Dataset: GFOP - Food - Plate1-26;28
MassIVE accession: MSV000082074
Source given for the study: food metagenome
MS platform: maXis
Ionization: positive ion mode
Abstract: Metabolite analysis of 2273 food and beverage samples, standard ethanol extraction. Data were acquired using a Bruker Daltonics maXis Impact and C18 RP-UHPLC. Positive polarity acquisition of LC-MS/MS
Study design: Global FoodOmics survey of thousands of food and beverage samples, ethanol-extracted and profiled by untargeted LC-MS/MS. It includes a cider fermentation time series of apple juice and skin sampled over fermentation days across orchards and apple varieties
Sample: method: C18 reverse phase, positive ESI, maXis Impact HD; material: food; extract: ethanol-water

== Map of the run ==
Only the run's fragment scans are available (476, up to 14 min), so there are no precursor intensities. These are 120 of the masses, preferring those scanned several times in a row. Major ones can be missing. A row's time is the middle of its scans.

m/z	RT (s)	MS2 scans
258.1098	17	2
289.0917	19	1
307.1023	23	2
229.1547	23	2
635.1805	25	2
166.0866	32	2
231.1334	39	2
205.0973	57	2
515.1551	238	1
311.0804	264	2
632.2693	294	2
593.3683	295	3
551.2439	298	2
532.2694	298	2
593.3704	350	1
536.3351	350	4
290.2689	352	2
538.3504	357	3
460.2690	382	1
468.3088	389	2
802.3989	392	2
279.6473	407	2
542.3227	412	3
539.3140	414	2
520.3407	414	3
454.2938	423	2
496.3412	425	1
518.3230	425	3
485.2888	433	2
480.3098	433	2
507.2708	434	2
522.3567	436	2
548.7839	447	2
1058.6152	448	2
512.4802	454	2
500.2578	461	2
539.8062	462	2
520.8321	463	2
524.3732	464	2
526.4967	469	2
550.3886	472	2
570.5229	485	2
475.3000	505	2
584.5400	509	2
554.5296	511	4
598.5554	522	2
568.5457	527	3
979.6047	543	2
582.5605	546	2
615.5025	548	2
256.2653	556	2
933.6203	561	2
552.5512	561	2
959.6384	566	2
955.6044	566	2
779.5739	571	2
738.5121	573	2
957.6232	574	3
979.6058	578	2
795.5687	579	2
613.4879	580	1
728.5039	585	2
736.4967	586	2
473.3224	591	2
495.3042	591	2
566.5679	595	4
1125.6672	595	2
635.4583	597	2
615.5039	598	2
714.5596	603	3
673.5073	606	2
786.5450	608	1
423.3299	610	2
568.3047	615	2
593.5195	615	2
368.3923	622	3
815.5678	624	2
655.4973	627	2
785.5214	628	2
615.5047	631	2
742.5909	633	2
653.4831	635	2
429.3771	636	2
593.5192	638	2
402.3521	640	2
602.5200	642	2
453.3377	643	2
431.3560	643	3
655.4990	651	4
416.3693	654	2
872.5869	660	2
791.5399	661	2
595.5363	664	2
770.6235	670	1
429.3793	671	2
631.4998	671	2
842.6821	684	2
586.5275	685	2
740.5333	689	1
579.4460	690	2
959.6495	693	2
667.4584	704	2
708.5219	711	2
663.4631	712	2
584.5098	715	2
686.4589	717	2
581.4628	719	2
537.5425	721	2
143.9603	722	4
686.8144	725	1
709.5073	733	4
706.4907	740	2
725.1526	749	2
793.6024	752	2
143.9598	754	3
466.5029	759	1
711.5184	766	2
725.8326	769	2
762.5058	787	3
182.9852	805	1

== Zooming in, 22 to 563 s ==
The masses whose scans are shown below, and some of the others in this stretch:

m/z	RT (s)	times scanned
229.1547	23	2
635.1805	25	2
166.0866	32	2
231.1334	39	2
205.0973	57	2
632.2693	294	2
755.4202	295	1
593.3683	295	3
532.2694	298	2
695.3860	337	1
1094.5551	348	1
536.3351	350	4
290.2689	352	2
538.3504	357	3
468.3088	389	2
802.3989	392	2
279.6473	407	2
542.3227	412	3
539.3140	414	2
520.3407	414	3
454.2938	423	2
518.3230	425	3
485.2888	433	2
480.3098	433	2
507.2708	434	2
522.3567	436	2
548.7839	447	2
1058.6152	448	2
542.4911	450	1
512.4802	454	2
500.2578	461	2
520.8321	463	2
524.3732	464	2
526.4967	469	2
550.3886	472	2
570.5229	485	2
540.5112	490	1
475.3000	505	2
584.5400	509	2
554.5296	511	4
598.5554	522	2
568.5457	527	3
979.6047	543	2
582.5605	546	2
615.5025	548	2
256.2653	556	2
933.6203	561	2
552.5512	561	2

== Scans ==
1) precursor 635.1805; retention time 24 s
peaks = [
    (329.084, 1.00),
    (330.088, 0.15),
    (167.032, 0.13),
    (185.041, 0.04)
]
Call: Ion formula probably C24H36NaO18+.
Assigned peaks:
- 167.032 C6H8NaO4+

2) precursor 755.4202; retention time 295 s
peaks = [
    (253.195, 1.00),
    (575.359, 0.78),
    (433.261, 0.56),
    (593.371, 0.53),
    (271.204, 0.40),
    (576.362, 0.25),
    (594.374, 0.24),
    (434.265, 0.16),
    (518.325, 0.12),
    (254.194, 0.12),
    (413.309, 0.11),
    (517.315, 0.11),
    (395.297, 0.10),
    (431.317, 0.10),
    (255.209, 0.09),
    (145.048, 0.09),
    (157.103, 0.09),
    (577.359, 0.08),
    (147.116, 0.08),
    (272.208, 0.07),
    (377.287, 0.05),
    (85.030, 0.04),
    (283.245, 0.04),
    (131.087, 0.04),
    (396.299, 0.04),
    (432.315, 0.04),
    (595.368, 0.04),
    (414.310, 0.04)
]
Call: [M+H]+ of C39H62O14; a weak lead is CC1C2C(CC3C4CC=C5CC(OC6OC(CO)C(O)C(O)C6O)CCC5(C)C4CCC32C)OC12CCC(C)(COC1OC(CO)C(O)C(O)C1O)O2 or something close to it.
Chance of each structure for C39H62O14 [M+H]+:
- CC1C2C(CC3C4CC=C5CC(OC6OC(CO)C(O)C(O)C6O)CCC5(C)C4CCC32C)OC12CCC(C)(COC1OC(CO)C(O)C(O)C1O)O2: 0.24
- C=C(CCC1(O)OC2CC3C4CC=C5CC(OC6OC(CO)C(O)C(O)C6O)CCC5(C)C4CCC3(C)C2C1C)COC1OC(CO)C(O)C(O)C1O (in silico): 0.09
- something else: 0.67
Assigned peaks:
- 85.030 C4H5O2+
- 253.195 C19H25+
- 271.204 C19H27O+
- 283.245 C21H31+
- 377.287 C27H37O+
- 395.297 C27H39O2+
- 413.309 C27H41O3+
- 431.317 C27H43O4+
- 433.261 C25H37O6+
- 517.315 C30H45O7+
- 575.359 C33H51O8+
- 593.371 C33H53O9+

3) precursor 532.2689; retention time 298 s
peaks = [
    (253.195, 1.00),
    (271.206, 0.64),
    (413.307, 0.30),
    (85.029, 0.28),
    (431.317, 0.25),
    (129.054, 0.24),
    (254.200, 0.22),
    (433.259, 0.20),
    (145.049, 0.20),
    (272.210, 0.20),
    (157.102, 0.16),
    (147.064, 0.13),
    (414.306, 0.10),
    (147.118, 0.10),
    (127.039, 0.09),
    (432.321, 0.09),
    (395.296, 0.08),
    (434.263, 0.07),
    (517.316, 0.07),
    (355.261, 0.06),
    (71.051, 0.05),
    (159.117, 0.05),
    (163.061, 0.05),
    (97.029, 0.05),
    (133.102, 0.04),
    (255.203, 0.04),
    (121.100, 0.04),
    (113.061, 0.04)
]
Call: Low-mass fragments fit 159.117 C12H15+, 157.102 C12H13+, 147.118 C11H15+, 85.029 C4H5O2+. Formula: undetermined. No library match.

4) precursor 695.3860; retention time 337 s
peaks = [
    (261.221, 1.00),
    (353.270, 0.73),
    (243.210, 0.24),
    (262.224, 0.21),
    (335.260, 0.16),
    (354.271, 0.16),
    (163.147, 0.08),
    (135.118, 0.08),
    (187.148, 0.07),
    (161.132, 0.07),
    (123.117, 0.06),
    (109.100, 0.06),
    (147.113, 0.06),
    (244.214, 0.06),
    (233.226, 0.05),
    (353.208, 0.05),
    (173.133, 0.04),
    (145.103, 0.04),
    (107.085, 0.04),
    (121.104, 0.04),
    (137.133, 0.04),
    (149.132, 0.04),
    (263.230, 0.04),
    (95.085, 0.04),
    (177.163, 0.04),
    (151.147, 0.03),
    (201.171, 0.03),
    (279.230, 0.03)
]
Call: Ion formula probably C33H59O15+.
Assigned peaks:
- 107.085 C8H11+
- 123.117 C9H15+
- 135.118 C10H15+
- 137.133 C10H17+
- 145.103 C11H13+
- 161.132 C12H17+
- 173.133 C13H17+
- 187.148 C14H19+
- 233.226 C17H29+
- 243.210 C18H27+
- 261.221 C18H29O+
- 335.260 C21H35O3+
- 353.270 C21H37O4+

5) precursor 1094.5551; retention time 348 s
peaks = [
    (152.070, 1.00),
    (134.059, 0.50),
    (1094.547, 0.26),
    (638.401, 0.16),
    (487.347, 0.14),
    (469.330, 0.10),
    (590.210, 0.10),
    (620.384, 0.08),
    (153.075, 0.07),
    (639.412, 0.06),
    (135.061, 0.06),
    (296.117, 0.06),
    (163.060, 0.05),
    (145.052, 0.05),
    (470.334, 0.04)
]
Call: [M+H]+ of C55H83NO21; a weak lead is avenacin A-1, CNc1ccccc1C(=O)OC1CC2(C)C(O)CC3(C)C4(C)CCC5C(C)(CO)C(OC6OCC(OC7OC(CO)C(O)C(O)C7O)C(O)C6OC6OC(CO)C(O)C(O)C6O)CCC5(C)C4CC4OC43C2CC1(C)C=O or something close to it. Likely class: Prenol lipids.
Assigned peaks:
- 134.059 C8H8NO+
- 152.070 C8H10NO2+
- 163.060 C6H11O5+
- 469.330 C30H45O4+
- 1094.547 C55H84NO21+ precursor

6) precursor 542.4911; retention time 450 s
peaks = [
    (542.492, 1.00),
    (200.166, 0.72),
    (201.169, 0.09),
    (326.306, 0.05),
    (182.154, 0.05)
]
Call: Ion formula probably C31H64N3O4+.
Assigned peaks:
- 182.154 C11H20NO+
- 200.166 C11H22NO2+
- 326.306 C20H40NO2+
- 542.492 C31H64N3O4+ precursor

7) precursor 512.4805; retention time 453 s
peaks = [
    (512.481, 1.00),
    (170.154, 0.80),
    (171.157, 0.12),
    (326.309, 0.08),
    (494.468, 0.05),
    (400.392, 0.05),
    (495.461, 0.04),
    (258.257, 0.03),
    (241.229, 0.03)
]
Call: Ion formula probably C30H62N3O3+.
Assigned peaks:
- 170.154 C10H20NO+
- 326.309 C20H40NO2+
- 494.468 C30H60N3O2+ (loss of H2O)
- 512.481 C30H62N3O3+ precursor

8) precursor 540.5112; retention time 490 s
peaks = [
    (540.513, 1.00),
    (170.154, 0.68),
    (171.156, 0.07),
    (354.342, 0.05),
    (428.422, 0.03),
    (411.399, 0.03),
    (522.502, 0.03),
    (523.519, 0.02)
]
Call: Ion formula probably C32H66N3O3+.
Assigned peaks:
- 170.154 C10H20NO+
- 428.422 C25H54N3O2+
- 522.502 C32H64N3O2+ (loss of H2O)
- 540.513 C32H66N3O3+ precursor

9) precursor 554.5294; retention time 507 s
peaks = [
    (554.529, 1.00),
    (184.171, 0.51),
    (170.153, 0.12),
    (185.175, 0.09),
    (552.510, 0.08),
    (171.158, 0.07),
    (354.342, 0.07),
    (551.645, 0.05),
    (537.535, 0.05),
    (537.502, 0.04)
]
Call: Formula candidates: C38H68NO+ 0.53. Under C38H68NO+: fragments: 537.502 C38H65O+, 184.171 C11H22NO+. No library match.

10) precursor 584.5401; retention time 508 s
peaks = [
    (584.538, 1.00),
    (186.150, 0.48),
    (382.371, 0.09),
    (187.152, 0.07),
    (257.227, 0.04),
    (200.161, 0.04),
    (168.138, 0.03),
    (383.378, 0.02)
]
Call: Formula candidates: C39H70NO2+ 0.76. Top candidate: [M+H]+ of C39H69NO2. Under C39H70NO2+: assigned ions: 382.371 C24H48NO2+, 257.227 C19H29+, 186.150 C10H20NO2+, 168.138 C10H18NO+. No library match.

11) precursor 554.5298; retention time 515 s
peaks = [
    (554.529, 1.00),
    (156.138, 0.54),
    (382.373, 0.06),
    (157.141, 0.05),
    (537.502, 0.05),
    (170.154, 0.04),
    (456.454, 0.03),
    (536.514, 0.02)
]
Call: Formula candidates: C38H68NO+ 0.88. Under C38H68NO+: fragments: 537.502 C38H65O+, 456.454 C32H58N+, 170.154 C10H20NO+, 156.138 C9H18NO+. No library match.

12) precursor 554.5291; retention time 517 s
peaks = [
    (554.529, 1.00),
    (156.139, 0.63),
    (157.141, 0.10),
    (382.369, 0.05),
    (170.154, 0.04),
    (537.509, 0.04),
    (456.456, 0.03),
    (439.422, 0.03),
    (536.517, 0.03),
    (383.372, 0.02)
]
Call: Formula candidates: C38H68NO+ 0.86. Top candidate: [M+H]+ of C38H67NO. Under C38H68NO+: fragment formulas: 537.509 C38H65O+, 536.517 C38H66N+, 456.456 C32H58N+, 170.154 C10H20NO+, 156.139 C9H18NO+. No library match.

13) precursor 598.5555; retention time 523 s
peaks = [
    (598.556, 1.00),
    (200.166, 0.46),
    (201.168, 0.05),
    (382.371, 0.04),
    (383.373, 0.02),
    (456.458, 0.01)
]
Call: Ion formula probably C35H72N3O4+.
Assigned peaks:
- 200.166 C11H22NO2+
- 382.371 C24H48NO2+
- 598.556 C35H72N3O4+ precursor

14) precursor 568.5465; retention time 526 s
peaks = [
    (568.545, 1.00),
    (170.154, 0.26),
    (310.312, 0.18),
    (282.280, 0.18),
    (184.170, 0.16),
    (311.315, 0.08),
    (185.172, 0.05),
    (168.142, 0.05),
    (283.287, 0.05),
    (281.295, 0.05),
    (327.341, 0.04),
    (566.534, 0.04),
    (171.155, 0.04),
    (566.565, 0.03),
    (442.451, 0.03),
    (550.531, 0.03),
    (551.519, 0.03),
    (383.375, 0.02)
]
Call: Formula candidates: C39H70NO+ 0.82; C34H70N3O3+ 0.09. Top candidate: [M+H]+ of C39H69NO. Under C39H70NO+: peaks explained: 551.519 C39H67O+, 310.312 C20H40NO+, 282.280 C18H36NO+, 184.170 C11H22NO+, 170.154 C10H20NO+. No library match.

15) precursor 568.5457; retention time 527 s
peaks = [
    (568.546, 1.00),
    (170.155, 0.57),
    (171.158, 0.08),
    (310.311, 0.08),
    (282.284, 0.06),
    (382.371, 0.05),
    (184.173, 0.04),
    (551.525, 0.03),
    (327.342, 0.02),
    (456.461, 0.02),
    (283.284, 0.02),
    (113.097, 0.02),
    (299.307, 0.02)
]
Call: Formula candidates: C39H70NO+ 0.74. Top candidate: [M+H]+ of C39H69NO. Under C39H70NO+: assigned ions: 551.525 C39H67O+, 310.311 C20H40NO+, 170.155 C10H20NO+. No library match.

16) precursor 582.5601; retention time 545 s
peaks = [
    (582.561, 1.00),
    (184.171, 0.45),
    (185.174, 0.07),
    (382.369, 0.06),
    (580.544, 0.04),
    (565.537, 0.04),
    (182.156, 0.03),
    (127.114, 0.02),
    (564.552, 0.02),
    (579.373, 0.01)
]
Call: Formula candidates: C40H72NO+ 0.59; C35H72N3O3+ 0.38. Under C40H72NO+: fragments: 565.537 C40H69O+, 184.171 C11H22NO+, 182.156 C11H20NO+. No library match.

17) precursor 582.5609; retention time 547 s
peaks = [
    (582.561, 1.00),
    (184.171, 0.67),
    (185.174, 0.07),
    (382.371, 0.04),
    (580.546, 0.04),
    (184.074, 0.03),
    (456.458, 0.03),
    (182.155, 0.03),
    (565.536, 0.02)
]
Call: Formula candidates: C40H72NO+ 0.74; C35H72N3O3+ 0.24. Under C40H72NO+: fragments: 456.458 C32H58N+, 184.171 C11H22NO+. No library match.

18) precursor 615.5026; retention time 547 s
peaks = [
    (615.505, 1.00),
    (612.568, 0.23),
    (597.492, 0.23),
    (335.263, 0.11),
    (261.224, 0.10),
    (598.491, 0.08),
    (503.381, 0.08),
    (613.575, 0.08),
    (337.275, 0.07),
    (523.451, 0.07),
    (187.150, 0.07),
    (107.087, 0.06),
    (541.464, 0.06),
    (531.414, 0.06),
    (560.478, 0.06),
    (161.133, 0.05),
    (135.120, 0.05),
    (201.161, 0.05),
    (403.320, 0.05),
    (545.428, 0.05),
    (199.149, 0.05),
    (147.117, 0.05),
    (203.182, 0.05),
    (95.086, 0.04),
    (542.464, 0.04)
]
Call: Ion formula C39H67O5+; adduct and structure open. Likely class: Glycerolipids. A better scan would help confirm this.
Assigned peaks:
- 95.086 C7H11+
- 107.087 C8H11+
- 147.117 C11H15+
- 161.133 C12H17+
- 187.150 C14H19+
- 199.149 C15H19+
- 261.224 C18H29O+
- 337.275 C21H37O3+
- 403.320 C26H43O3+
- 523.451 C36H59O2+ (loss of C3H8O3)
- 541.464 C36H61O3+ (loss of C3H6O2)
- 597.492 C39H65O4+ (loss of H2O)
- 615.505 C39H67O5+ precursor

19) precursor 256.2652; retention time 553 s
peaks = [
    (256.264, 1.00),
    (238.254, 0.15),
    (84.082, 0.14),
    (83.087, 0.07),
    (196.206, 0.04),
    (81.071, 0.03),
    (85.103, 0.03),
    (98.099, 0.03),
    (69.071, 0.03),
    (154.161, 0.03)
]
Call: Ion formula probably C16H34NO+.
Assigned peaks:
- 69.071 C5H9+
- 81.071 C6H9+
- 83.087 C6H11+
- 84.082 C5H10N+
- 85.103 C6H13+
- 196.206 C13H26N+ (loss of C3H8O)
- 238.254 C16H32N+ (loss of H2O)
- 256.264 C16H34NO+ precursor

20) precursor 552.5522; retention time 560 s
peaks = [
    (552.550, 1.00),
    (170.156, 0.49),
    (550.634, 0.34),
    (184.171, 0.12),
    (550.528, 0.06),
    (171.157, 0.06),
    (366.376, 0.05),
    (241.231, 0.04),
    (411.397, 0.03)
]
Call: Ion formula probably C34H70N3O2+. A better scan would help confirm this.

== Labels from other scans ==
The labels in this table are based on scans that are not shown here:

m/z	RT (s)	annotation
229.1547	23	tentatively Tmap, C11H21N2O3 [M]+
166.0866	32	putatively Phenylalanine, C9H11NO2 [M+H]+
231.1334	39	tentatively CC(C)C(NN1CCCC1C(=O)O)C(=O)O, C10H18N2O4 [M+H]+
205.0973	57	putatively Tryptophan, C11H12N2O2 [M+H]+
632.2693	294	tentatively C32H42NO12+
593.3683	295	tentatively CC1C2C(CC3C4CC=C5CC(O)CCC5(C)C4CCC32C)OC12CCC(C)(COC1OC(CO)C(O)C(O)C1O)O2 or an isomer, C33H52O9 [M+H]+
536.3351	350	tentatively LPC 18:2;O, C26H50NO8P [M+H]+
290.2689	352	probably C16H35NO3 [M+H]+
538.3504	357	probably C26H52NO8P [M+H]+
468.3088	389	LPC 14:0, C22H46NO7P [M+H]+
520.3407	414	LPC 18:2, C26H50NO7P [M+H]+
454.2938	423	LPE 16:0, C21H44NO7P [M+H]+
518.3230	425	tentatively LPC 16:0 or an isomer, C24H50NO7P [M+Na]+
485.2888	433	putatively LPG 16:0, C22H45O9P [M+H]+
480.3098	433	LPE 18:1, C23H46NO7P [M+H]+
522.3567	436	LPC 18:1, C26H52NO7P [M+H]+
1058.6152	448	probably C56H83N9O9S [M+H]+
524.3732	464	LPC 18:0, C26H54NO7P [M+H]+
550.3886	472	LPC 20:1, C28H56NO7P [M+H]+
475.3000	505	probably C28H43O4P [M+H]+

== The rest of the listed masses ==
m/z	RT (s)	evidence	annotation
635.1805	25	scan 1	tentatively C24H36NaO18+
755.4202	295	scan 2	tentatively CC1C2C(CC3C4CC=C5CC(OC6OC(CO)C(O)C(O)C6O)CCC5(C)C4CCC32C)OC12CCC(C)(COC1OC(CO)C(O)C(O)C1O)O2 or an isomer, C39H62O14 [M+H]+
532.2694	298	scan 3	unlabelled
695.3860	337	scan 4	tentatively C33H59O15+
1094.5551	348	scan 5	tentatively avenacin A-1 or an isomer, C55H83NO21 [M+H]+
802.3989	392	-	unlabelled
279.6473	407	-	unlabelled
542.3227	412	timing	probably [M+Na]+ of the molecule that gives 520.3407 (LPC 18:2)
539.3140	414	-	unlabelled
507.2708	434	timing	probably [M+Na]+ of the molecule that gives 485.2888 (putatively LPG 16:0)
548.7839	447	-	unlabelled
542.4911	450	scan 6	tentatively C31H64N3O4+
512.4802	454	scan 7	tentatively C30H62N3O3+
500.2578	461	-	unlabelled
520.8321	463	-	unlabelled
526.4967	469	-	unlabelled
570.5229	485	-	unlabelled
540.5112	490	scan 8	tentatively C32H66N3O3+
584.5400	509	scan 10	unlabelled
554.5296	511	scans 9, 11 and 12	unlabelled
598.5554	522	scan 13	tentatively C35H72N3O4+
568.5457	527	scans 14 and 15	unlabelled
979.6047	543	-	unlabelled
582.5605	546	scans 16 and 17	unlabelled
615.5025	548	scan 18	probably C39H67O5+
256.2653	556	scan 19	tentatively C16H34NO+
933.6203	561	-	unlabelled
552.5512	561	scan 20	tentatively C34H70N3O2+

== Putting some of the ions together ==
- At 414 s, 2 masses probably come from one molecule, LPC 18:2 (C26H50NO7P): 520.3407 [M+H]+ and 542.3227 [M+Na]+.
- At 433 s, 2 masses probably come from one molecule, putatively LPG 16:0 (C22H45O9P): 485.2888 [M+H]+ and 507.2708 [M+Na]+.